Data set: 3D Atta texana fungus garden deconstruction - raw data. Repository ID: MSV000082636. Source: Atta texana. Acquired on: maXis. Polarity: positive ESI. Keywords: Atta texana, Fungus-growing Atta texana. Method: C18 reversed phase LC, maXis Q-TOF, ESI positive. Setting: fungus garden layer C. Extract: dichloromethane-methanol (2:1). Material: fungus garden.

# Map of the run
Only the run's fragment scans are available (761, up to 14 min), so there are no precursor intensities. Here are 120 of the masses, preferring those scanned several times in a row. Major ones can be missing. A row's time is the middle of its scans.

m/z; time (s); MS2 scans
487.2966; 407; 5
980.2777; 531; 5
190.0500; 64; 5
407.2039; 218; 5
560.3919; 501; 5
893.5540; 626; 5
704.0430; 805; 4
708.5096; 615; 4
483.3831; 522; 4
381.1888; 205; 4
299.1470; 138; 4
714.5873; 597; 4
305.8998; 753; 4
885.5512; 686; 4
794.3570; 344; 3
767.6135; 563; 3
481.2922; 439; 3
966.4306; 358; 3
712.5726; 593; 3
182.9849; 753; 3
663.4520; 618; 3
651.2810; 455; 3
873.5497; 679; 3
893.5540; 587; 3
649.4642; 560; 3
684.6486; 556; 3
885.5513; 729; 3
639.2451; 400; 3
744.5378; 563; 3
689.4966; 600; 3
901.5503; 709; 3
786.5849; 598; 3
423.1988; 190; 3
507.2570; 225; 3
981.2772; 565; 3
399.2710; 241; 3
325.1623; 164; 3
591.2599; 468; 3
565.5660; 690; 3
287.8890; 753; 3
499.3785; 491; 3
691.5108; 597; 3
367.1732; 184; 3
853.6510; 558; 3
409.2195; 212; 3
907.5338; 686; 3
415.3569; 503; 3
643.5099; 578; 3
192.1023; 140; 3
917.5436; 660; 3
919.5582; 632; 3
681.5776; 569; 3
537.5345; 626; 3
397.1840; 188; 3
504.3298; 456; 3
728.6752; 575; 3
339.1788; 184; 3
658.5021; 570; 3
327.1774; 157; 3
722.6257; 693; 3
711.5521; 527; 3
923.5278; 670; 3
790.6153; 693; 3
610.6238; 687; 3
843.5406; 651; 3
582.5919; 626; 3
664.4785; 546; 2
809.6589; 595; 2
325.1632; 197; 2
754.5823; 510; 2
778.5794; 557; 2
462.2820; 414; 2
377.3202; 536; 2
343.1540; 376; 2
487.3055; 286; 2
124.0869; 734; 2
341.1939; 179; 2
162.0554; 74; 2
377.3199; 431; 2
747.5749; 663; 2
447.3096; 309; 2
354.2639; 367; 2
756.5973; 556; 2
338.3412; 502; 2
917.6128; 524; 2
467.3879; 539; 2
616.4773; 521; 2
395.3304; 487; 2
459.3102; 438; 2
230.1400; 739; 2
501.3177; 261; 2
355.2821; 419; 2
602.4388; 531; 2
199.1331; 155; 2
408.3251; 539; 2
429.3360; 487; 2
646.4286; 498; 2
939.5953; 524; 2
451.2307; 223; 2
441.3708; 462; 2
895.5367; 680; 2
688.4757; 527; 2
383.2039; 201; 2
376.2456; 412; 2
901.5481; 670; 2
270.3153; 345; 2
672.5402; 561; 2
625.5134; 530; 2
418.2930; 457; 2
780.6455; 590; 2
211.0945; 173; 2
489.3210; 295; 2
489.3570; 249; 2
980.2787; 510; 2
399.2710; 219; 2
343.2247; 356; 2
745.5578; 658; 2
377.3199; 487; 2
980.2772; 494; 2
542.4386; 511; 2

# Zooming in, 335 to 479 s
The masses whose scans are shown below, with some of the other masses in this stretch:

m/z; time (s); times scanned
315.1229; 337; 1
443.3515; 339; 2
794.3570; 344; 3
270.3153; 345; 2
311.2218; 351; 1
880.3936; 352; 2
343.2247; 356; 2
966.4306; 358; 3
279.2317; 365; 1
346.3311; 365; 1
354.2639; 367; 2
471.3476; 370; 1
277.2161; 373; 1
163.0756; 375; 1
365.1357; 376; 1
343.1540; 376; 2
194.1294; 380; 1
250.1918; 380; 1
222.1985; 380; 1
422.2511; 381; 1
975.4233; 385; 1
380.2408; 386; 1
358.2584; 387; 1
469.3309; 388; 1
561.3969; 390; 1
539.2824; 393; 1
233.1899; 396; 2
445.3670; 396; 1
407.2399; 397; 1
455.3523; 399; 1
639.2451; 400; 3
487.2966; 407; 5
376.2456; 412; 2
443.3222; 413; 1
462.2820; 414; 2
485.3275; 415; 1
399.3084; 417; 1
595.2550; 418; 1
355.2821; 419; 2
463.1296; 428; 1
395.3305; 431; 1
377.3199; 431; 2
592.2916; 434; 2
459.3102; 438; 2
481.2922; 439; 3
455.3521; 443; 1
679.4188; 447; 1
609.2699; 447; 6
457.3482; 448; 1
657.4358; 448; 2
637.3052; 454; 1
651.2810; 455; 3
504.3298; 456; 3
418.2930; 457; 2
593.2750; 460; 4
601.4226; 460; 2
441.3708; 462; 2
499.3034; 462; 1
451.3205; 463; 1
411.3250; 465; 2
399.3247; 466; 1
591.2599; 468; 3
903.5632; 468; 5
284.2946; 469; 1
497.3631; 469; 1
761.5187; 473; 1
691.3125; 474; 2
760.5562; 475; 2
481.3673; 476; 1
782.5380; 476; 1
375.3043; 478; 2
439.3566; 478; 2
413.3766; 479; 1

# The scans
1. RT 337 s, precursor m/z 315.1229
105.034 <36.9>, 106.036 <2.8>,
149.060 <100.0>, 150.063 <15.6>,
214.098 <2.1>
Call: Tentative formulas, best first: C18H19O5+ 0.91. The first would be C18H18O5 as [M+H]+. If C18H19O5+: fragments: 149.060 C9H9O2+, 105.034 C7H5O+.

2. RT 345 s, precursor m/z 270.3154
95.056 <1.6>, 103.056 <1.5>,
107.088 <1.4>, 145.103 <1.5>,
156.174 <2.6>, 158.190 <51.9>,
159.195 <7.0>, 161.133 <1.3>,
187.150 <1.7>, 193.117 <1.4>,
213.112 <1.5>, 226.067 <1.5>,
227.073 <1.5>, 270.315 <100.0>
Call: Tentatively Dimethyldioctylammonium, CCCCCCCC[N+](C)(C)CCCCCCCC (C18H40N, [M]+). (p = 0.57). Class: Organonitrogen compounds. This scan alone may not settle the call.
Structure candidates for C18H40N [M]+, most likely first:
  Dimethyldioctylammonium, CCCCCCCC[N+](C)(C)CCCCCCCC (0.57)
  other (0.43)
Assigned peaks:
  270.315 precursor
  158.190 C10H24N+
  156.174 C10H22N+

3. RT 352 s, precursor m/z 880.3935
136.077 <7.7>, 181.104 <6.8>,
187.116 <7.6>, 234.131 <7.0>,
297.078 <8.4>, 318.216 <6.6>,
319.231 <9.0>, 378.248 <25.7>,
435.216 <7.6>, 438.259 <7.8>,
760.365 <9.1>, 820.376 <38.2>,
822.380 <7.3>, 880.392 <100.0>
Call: Losses from the precursor: C2H4O2 to 820.376.

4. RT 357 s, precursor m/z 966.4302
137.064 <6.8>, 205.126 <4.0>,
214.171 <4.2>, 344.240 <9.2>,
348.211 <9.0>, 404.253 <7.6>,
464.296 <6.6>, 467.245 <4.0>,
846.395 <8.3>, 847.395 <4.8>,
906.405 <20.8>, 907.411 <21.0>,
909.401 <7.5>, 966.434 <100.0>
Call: Unknown.

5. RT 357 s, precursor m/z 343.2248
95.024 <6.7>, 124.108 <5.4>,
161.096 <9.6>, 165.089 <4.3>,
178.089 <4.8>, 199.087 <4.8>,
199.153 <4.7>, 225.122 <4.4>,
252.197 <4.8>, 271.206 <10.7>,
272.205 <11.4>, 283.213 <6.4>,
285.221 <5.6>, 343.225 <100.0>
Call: Ion formula probably C20H32NaO3+. Another ion of the same compound would help confirm this.

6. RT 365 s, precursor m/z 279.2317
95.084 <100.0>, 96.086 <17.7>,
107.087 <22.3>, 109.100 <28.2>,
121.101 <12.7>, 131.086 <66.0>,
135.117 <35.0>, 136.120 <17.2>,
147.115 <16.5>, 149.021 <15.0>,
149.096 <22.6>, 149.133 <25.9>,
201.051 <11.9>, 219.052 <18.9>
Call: The ion is C18H31O2+. This scan alone may not settle the call.

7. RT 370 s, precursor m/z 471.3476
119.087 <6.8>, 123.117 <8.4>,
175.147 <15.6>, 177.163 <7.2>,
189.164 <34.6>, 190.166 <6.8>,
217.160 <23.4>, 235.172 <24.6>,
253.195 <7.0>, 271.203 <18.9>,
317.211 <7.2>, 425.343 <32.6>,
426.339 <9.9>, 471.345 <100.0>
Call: Tentatively enoxolone, CC1(C(=O)O)CCC2(C)CCC3(C)C(=CC(=O)C4C5(C)CCC(O)C(C)(C)C5CCC43C)C2C1 (C30H46O4, [M+H]+). (p = 0.57).
Structure candidates for C30H46O4 [M+H]+, most likely first:
  enoxolone, CC1(C(=O)O)CCC2(C)CCC3(C)C(=CC(=O)C4C5(C)CCC(O)C(C)(C)C5CCC43C)C2C1 (0.57)
  Obtusilin, CC1CCC2(C(=O)O)CCC3(C)C(=CC(=O)C4C5(C)CCC(O)C(C)(C)C5CCC43C)C2C1C (0.07)
  CC1(C)CCC2(C(=O)O)CCC3(C)C(=CC(=O)C4C5(C)CCC(O)C(C)(C)C5CCC43C)C2C1 (0.05)
  other (0.31)
Assigned peaks:
  471.345 precursor
  425.343 C29H45O2+ (loss of CH2O2)
  317.211 C20H29O3+
  253.195 C19H25+
  217.160 C15H21O+
  189.164 C14H21+
  177.163 C13H21+
  123.117 C9H15+

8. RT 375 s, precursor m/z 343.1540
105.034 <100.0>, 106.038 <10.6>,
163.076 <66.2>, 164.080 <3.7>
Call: Tentatively Di(propylene glycol) dibenzoate, CC(COCC(C)OC(=O)c1ccccc1)OC(=O)c1ccccc1 (C20H22O5, [M+H]+). (p = 0.60). Class: Benzene and substituted derivatives.
Structure candidates for C20H22O5 [M+H]+, most likely first:
  Di(propylene glycol) dibenzoate, CC(COCC(C)OC(=O)c1ccccc1)OC(=O)c1ccccc1 (0.60)
  2-(2-benzoyloxypropoxy)propyl benzoate, CC(COC(=O)c1ccccc1)OCC(C)OC(=O)c1ccccc1 (0.11)
  3-(3-benzoyloxypropoxy)propyl benzoate, O=C(OCCCOCCCOC(=O)c1ccccc1)c1ccccc1 (0.10)
  2-(1-benzoyloxypropan-2-yloxy)propyl benzoate, CC(COC(=O)c1ccccc1)OC(C)COC(=O)c1ccccc1 (0.09)
  other (0.10)
Assigned peaks:
  163.076 C10H11O2+
  105.034 C7H5O+

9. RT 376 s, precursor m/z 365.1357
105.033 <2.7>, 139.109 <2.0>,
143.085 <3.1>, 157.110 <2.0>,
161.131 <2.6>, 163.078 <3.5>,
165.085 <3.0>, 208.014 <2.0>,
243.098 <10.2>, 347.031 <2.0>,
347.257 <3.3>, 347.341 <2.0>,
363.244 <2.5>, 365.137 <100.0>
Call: Appears at about the same time as scan 8, and the two masses fit one molecule, C20H22O5, as [M+H]+ there and [M+Na]+ here. That would make the ion C20H22NaO5+.

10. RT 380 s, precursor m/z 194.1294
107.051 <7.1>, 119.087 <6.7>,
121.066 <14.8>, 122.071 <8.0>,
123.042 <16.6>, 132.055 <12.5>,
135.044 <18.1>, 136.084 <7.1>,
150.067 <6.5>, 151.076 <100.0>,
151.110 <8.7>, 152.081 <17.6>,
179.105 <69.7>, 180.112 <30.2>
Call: Ion formula probably C10H16N3O+. This spectrum alone may not be enough to confirm it.

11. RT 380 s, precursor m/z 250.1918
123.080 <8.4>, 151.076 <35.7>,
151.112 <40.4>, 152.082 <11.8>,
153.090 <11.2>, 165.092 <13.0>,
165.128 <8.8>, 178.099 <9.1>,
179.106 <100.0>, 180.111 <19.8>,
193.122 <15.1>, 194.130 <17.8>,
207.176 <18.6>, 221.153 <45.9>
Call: Losses from the precursor: C4H8 to 194.130. Small ions: 165.128 C11H17O+, 151.112 C10H15O+.

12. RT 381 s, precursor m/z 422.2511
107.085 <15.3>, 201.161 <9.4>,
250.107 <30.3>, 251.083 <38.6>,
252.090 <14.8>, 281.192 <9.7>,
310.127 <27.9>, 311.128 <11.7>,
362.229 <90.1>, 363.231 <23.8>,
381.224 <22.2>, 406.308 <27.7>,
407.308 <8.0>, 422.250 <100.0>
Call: Losses from the precursor: C2H4O2 to 362.229.

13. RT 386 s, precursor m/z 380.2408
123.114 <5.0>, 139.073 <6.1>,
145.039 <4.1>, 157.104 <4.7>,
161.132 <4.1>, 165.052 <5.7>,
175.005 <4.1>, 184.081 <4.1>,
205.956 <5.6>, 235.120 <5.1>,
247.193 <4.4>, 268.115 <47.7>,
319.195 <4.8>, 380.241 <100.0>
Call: Ion C19H35NNaO5+, likely [M+Na]+ of C19H35NO5; structure open. (p = 0.84). Class: Carboxylic acids and derivatives. Another ion of the same compound would help confirm this.
Assigned peaks:
  380.241 precursor
  268.115 C11H19NNaO5+
  165.052 C7H10NaO3+
  161.132 C12H17+
  139.073 C6H12NaO2+

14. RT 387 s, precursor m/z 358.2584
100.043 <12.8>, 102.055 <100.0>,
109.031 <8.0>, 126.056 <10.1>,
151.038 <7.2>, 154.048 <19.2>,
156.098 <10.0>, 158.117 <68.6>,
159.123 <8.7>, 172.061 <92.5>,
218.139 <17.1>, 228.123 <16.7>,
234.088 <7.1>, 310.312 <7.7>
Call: Comes out with scan 13, and together they fit one molecule, C19H35NO5, as [M+Na]+ there and [M+H]+ here. That would make the ion C19H36NO5+.
Assigned peaks:
  228.123 C11H18NO4+
  218.139 C10H20NO4+
  172.061 C7H10NO4+
  158.117 C8H16NO2+
  102.055 C4H8NO2+

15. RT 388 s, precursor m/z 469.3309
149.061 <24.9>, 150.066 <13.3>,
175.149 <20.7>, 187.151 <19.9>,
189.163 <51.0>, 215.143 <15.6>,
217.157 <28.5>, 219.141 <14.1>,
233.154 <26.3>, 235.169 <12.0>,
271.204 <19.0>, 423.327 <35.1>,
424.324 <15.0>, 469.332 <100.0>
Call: The ion is C30H45O4+.

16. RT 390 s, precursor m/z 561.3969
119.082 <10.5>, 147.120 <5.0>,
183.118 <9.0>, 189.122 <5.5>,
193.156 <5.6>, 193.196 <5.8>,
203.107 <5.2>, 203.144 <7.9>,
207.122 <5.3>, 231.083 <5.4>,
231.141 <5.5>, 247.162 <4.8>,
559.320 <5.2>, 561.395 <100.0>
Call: Ion formula probably C28H58NaO9+. Another ion of the same compound would help confirm this.

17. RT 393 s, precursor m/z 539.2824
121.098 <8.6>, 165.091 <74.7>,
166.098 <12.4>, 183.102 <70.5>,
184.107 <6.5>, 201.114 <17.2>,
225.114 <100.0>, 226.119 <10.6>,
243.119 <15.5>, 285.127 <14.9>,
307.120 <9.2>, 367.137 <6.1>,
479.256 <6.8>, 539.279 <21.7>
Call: Ion C26H44NaO10+, likely [M+Na]+ of C26H44O10; structure open. (p = 0.94). Class: Carboxylic acids and derivatives.
Assigned peaks:
  539.279 precursor
  367.137 C16H24NaO8+
  285.127 C21H17O+
  243.119 C10H20NaO5+
  183.102 C10H15O3+
  166.098 C10H14O2+•
  165.091 C10H13O2+

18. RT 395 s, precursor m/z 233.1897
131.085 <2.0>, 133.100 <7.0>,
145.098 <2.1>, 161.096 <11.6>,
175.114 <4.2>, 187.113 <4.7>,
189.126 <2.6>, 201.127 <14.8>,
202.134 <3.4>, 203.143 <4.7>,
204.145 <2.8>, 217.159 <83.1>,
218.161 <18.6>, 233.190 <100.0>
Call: Ion C16H25O+, likely [M+H]+ of C16H24O; structure open. This scan alone may not settle the call. (p = 0.80).
Assigned peaks:
  233.190 precursor
  217.159 C15H21O+ (loss of CH4)
  203.143 C14H19O+ (loss of C2H6)
  161.096 C11H13O+ (loss of C5H12)
  133.100 C10H13+

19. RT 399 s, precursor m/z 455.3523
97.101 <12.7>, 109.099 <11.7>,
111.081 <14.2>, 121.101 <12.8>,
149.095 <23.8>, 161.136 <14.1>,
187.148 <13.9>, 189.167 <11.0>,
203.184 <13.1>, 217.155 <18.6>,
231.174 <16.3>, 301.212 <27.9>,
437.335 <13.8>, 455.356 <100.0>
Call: Small ions: 121.101 C9H13+, 111.081 C7H11O+, 97.101 C7H13+.

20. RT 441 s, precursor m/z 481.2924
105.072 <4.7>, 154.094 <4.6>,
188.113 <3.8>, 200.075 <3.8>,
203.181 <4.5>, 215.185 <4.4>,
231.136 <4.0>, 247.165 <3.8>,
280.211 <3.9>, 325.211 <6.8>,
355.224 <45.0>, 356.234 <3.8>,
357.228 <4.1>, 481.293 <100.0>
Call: Ion C28H42NaO5+, likely [M+Na]+ of C28H42O5; structure open. (p = 0.78). Class: Prenol lipids. This scan alone may not settle the call.
Structure candidates for C28H42O5 [M+Na]+, most likely first:
  Chaxine B, CC(C)C(C)C=CC(C)C1CCC2C(=CC(=O)OC3(C)CCC(O)CC3=O)C(=O)CCC21C (0.29)
  CC(C)C(C)C=CC(C)C1CCC2C(=CC(=O)OC3CCC(C)(O)C(=O)C3)C(=O)CCC21C (0.04)
  other (0.67)
Assigned peaks:
  481.293 precursor
  355.224 C21H32NaO3+
  247.165 C14H24NaO2+
  231.136 C13H20NaO2+

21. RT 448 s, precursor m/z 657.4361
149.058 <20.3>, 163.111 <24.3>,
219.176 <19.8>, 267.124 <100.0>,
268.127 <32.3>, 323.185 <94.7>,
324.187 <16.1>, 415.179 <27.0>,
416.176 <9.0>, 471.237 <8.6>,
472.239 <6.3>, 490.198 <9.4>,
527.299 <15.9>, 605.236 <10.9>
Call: Ion C39H61O8+, likely [M+H]+ of C39H60O8; structure open. This scan alone may not settle the call. (p = 0.70).
Structure candidates for C39H60O8 [M+H]+, most likely first:
  CC(C)(C)c1cc(CCC(=O)OCC(CO)(CO)COC(=O)CCc2cc(C(C)(C)C)c(O)c(C(C)(C)C)c2)cc(C(C)(C)C)c1O (0.24)
  CC(C)(C)c1cc(CCC(=O)OCC(C)(COC(=O)CCc2cc(C(C)(C)C)c(O)c(C(C)(C)C)c2)C(O)O)cc(C(C)(C)C)c1O (0.03)
  other (0.73)
Assigned peaks:
  527.299 C31H43O7+
  471.237 C27H35O7+
  323.185 C18H27O5+
  267.124 C14H19O5+
  163.111 C11H15O+

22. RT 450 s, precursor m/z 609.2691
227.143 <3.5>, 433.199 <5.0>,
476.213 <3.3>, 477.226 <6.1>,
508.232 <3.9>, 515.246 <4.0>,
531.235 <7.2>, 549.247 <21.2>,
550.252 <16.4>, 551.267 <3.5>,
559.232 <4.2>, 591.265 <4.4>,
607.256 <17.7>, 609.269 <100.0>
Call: Ion formula probably C35H37N4O6+. (p = 0.59).
Assigned peaks:
  609.269 precursor
  559.232 C34H31N4O4+
  551.267 C33H35N4O4+ (loss of C2H2O2)
  549.247 C33H33N4O4+ (loss of C2H4O2)
  531.235 C30H33N3O6+•
  515.246 C33H31N4O2+ (loss of C2H6O4)
  508.232 C27H32N4O6+•
  476.213 C34H26N3+
  227.143 C16H19O+

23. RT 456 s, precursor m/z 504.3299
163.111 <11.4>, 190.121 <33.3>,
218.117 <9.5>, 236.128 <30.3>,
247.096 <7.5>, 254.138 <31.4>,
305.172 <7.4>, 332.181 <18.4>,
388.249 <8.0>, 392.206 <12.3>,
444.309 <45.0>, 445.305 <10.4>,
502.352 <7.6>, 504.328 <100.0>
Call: Ion formula probably C27H47NNaO6+. (p = 0.61).
Assigned peaks:
  504.328 precursor
  444.309 C25H43NNaO4+ (loss of C2H4O2)
  305.172 C16H26NaO4+
  254.138 C13H20NO4+
  247.096 C14H15O4+
  236.128 C13H18NO3+
  218.117 C13H16NO2+
  163.111 C11H15O+

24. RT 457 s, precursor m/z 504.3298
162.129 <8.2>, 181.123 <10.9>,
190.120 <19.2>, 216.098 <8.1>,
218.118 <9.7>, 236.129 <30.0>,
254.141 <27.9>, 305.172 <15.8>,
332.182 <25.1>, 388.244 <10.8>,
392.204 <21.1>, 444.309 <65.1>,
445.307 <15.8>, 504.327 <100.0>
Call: Ion formula probably C27H47NNaO6+. (p = 0.61).
Assigned peaks:
  504.327 precursor
  444.309 C25H43NNaO4+ (loss of C2H4O2)
  392.204 C19H31NNaO6+
  388.244 C21H35NNaO4+
  332.182 C17H27NNaO4+
  305.172 C16H26NaO4+
  236.129 C13H18NO3+
  218.118 C13H16NO2+
  190.120 C10H17NNaO+

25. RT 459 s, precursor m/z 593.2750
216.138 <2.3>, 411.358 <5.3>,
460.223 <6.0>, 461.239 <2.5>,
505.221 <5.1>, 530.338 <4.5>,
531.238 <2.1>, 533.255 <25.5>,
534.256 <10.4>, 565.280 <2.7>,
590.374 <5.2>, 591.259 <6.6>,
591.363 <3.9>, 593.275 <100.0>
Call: Ion formula probably C35H37N4O5+. (p = 0.60). Class: Tetrapyrroles and derivatives.
Assigned peaks:
  593.275 precursor
  565.280 C34H37N4O4+ (loss of CO)
  533.255 C33H33N4O3+ (loss of C2H4O2)
  531.238 C33H31N4O3+ (loss of C2H6O2)
  505.221 C31H29N4O3+ (loss of C4H8O2)
  460.223 C27H30N3O4+
  216.138 C14H18NO+

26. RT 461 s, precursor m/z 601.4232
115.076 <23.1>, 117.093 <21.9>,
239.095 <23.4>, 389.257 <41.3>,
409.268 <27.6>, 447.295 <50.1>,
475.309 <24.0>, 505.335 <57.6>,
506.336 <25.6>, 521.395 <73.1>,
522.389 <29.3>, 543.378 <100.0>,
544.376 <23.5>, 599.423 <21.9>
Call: Ion formula probably C40H57O4+. This scan alone may not settle the call.

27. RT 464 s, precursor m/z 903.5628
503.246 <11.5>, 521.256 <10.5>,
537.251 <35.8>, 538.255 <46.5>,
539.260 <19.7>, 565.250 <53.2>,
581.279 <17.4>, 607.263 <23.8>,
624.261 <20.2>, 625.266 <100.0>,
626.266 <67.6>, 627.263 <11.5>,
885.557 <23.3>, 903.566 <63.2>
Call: [M+H]+ of C55H74N4O7; a weak lead is C=Cc1c(C)c2cc3nc(c4c5nc(cc6[nH]c(cc1[nH]2)c(C)c6CC)C(C)=C5C(=O)OC4(O)C(=O)OC)C(CCC(=O)OCC=C(C)CCCC(C)CCCC(C)CCCC(C)C)C3C or something close to it. This scan alone may not settle the call. (p = 0.57).
Assigned peaks:
  903.566 precursor
  625.266 C35H37N4O7+
  581.279 C36H39NO6+•
  538.255 C29H36N3O7+
  537.251 C32H33N4O4+
  521.256 C32H33N4O3+

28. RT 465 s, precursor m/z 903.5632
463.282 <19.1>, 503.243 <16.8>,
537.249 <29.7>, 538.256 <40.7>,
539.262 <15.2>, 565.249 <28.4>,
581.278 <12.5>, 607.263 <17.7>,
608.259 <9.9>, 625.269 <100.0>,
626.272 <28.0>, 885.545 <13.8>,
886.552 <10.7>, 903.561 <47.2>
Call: Ion formula probably C55H75N4O7+. This scan alone may not settle the call.

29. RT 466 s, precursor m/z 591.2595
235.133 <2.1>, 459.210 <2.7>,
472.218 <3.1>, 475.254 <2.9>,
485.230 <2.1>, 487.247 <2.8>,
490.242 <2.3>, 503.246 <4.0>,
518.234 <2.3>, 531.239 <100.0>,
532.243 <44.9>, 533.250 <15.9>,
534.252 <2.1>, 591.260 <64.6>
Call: Ion formula probably C35H35N4O5+. This scan alone may not settle the call. (p = 0.77).
Assigned peaks:
  591.260 precursor
  531.239 C33H31N4O3+ (loss of C2H4O2)

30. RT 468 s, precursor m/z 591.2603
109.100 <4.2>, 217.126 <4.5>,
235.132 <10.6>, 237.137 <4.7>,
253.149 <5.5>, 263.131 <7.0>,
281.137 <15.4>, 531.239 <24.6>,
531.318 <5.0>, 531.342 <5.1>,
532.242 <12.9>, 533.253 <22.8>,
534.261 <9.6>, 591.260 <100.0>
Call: Ion formula probably C35H35N4O5+. This scan alone may not settle the call. (p = 0.78).
Assigned peaks:
  591.260 precursor
  534.261 C33H34N4O3+•
  533.253 C33H33N4O3+ (loss of C2H2O2)
  531.239 C33H31N4O3+ (loss of C2H4O2)
  281.137 C15H21O5+
  263.131 C18H17NO+•
  237.137 C13H19NO3+•
  235.132 C14H19O3+
  109.100 C8H13+

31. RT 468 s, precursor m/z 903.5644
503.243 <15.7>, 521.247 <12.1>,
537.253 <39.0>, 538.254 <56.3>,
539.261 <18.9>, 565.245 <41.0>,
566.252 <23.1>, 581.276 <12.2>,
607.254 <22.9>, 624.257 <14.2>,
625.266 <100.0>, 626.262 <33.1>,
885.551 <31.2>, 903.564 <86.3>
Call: [M+H]+ of C55H74N4O7; a weak lead is C=Cc1c(C)c2cc3nc(c4c5nc(cc6[nH]c(cc1[nH]2)c(C)c6CC)C(C)=C5C(=O)OC4(O)C(=O)OC)C(CCC(=O)OCC=C(C)CCCC(C)CCCC(C)CCCC(C)C)C3C or something close to it. This scan alone may not settle the call. (p = 0.52).
Assigned peaks:
  903.564 precursor
  885.551 C55H73N4O6+ (loss of H2O)
  625.266 C35H37N4O7+
  624.257 C35H36N4O7+•
  607.254 C35H35N4O6+
  581.276 C34H37N4O5+
  566.252 C35H36NO6+
  565.245 C33H33N4O5+
  539.261 C29H37N3O7+•
  538.254 C29H36N3O7+
  537.253 C34H35NO5+•

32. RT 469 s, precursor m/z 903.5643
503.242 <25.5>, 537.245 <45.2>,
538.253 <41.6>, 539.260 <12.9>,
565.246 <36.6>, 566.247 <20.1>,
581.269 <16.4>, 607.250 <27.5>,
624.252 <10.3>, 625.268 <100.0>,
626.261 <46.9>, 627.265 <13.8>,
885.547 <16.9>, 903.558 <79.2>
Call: [M+H]+ of C55H74N4O7; a weak lead is C=Cc1c(C)c2cc3nc(c4c5nc(cc6[nH]c(cc1[nH]2)c(C)c6CC)C(C)=C5C(=O)OC4(O)C(=O)OC)C(CCC(=O)OCC=C(C)CCCC(C)CCCC(C)CCCC(C)C)C3C or something close to it. This scan alone may not settle the call. (p = 0.53).
Assigned peaks:
  903.558 precursor
  625.268 C35H37N4O7+
  565.246 C33H33N4O5+
  538.253 C29H36N3O7+
  537.245 C29H35N3O7+•

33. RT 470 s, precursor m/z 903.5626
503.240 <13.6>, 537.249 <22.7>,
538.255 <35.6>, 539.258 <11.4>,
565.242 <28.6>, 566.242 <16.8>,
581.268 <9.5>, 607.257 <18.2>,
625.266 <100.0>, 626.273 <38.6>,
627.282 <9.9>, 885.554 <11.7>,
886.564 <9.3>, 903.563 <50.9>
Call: Ion formula probably C55H75N4O7+. This spectrum alone may not be enough to confirm it. (p = 0.65).
Structure candidates for C55H74N4O7 [M+H]+, most likely first:
  C=Cc1c(C)c2cc3nc(c4c5nc(cc6[nH]c(cc1[nH]2)c(C)c6CC)C(C)=C5C(=O)OC4(O)C(=O)OC)C(CCC(=O)OCC=C(C)CCCC(C)CCCC(C)CCCC(C)C)C3C (0.11)
  other (0.89)
Assigned peaks:
  903.563 precursor
  885.554 C55H73N4O6+ (loss of H2O)
  627.282 C35H39N4O7+
  626.273 C35H38N4O7+•
  625.266 C35H37N4O7+
  607.257 C35H35N4O6+
  566.242 C34H34N2O6+•
  565.242 C33H33N4O5+
  538.255 C29H36N3O7+
  537.249 C32H33N4O4+
  503.240 C29H33N3O5+•

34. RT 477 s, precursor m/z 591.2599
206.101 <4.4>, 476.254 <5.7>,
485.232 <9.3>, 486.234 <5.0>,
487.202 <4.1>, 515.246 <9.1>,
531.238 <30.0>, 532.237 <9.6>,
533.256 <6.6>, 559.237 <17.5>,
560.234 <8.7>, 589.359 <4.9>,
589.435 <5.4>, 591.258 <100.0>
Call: Ion C35H35N4O5+, likely [M+H]+ of C35H34N4O5; structure open. (p = 0.72). Class: Tetrapyrroles and derivatives.
Assigned peaks:
  591.258 precursor
  533.256 C33H33N4O3+ (loss of C2H2O2)
  532.237 C34H32N2O4+•
  531.238 C33H31N4O3+ (loss of C2H4O2)
  515.246 C33H31N4O2+ (loss of C2H4O3)
  487.202 C32H27N2O3+
  476.254 C31H32N4O+•

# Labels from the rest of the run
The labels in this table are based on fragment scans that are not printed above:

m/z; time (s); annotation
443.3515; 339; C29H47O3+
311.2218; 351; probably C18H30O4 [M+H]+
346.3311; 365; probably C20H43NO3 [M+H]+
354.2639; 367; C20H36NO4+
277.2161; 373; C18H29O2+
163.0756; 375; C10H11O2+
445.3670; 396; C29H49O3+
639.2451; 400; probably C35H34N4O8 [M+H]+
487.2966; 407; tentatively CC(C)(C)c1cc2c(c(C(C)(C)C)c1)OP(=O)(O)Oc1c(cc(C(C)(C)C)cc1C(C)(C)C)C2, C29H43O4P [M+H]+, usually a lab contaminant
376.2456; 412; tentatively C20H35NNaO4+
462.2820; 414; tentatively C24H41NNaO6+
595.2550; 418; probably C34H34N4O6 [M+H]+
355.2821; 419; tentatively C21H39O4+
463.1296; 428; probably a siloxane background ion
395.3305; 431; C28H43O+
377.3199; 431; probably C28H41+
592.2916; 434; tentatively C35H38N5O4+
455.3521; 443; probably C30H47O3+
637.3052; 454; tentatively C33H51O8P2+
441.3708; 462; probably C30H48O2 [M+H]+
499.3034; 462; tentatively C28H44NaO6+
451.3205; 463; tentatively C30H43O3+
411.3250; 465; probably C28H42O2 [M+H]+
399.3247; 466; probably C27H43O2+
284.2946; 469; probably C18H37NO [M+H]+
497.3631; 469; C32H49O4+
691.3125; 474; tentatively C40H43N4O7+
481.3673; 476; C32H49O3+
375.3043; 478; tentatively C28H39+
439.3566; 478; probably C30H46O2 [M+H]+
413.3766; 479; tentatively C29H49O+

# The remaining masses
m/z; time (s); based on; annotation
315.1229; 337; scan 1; not assigned
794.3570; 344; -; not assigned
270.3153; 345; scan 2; tentatively Dimethyldioctylammonium, C18H40N [M]+, usually a lab contaminant
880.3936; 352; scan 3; not assigned
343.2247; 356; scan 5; tentatively C20H32NaO3+
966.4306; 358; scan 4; not assigned
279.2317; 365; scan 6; probably C18H31O2+
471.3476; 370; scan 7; tentatively enoxolone, C30H46O4 [M+H]+
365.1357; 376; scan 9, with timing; probably [M+Na]+ of the molecule that gives 343.1540 (tentatively Di(propylene glycol) dibenzoate), usually a lab contaminant
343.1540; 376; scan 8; tentatively Di(propylene glycol) dibenzoate, C20H22O5 [M+H]+, usually a lab contaminant
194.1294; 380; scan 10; tentatively C10H16N3O+
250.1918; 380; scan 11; not assigned
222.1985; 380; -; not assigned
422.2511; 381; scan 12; not assigned
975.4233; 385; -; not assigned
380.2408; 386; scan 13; probably C19H35NO5 [M+Na]+
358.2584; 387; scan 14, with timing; probably [M+H]+ of the molecule that gives 380.2408 (C19H35NO5)
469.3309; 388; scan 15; probably C30H45O4+
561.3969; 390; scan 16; tentatively C28H58NaO9+
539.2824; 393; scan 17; probably C26H44O10 [M+Na]+
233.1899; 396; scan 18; probably C16H24O [M+H]+
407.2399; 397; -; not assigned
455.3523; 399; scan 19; not assigned
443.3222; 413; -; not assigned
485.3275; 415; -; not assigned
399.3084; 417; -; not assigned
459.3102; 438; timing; probably [M+H]+ of the molecule that gives 481.2922 (C28H42O5)
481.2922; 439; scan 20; probably C28H42O5 [M+Na]+
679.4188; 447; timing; probably [M+Na]+ of the molecule that gives 657.4358 (C39H60O8)
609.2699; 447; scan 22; tentatively C35H37N4O6+
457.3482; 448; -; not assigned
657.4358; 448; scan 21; probably C39H60O8 [M+H]+
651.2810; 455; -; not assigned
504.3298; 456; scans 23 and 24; tentatively C27H47NNaO6+
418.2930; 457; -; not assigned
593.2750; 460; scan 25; tentatively C35H37N4O5+
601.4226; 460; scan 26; tentatively C40H57O4+
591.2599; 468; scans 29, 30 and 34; probably C35H34N4O5 [M+H]+
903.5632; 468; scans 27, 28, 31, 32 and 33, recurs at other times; tentatively C=Cc1c(C)c2cc3nc(c4c5nc(cc6[nH]c(cc1[nH]2)c(C)c6CC)C(C)=C5C(=O)OC4(O)C(=O)OC)C(CCC(=O)OCC=C(C)CCCC(C)CCCC(C)CCCC(C)C)C3C or an isomer, C55H74N4O7 [M+H]+ (perhaps background, or a peak's tail)
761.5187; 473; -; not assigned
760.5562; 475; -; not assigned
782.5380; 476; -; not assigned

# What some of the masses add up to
- At 376 s, 2 masses probably come from one molecule, tentatively Di(propylene glycol) dibenzoate (C20H22O5), usually a lab contaminant: 343.1540 [M+H]+ and 365.1357 [M+Na]+.
- At 386 s, 2 masses probably come from one molecule, C19H35NO5: 380.2408 [M+Na]+ and 358.2584 [M+H]+.
- At 439 s, 2 masses probably come from one molecule, C28H42O5: 481.2922 [M+Na]+ and 459.3102 [M+H]+.
- At 448 s, 2 masses probably come from one molecule, C39H60O8: 657.4358 [M+H]+ and 679.4188 [M+Na]+.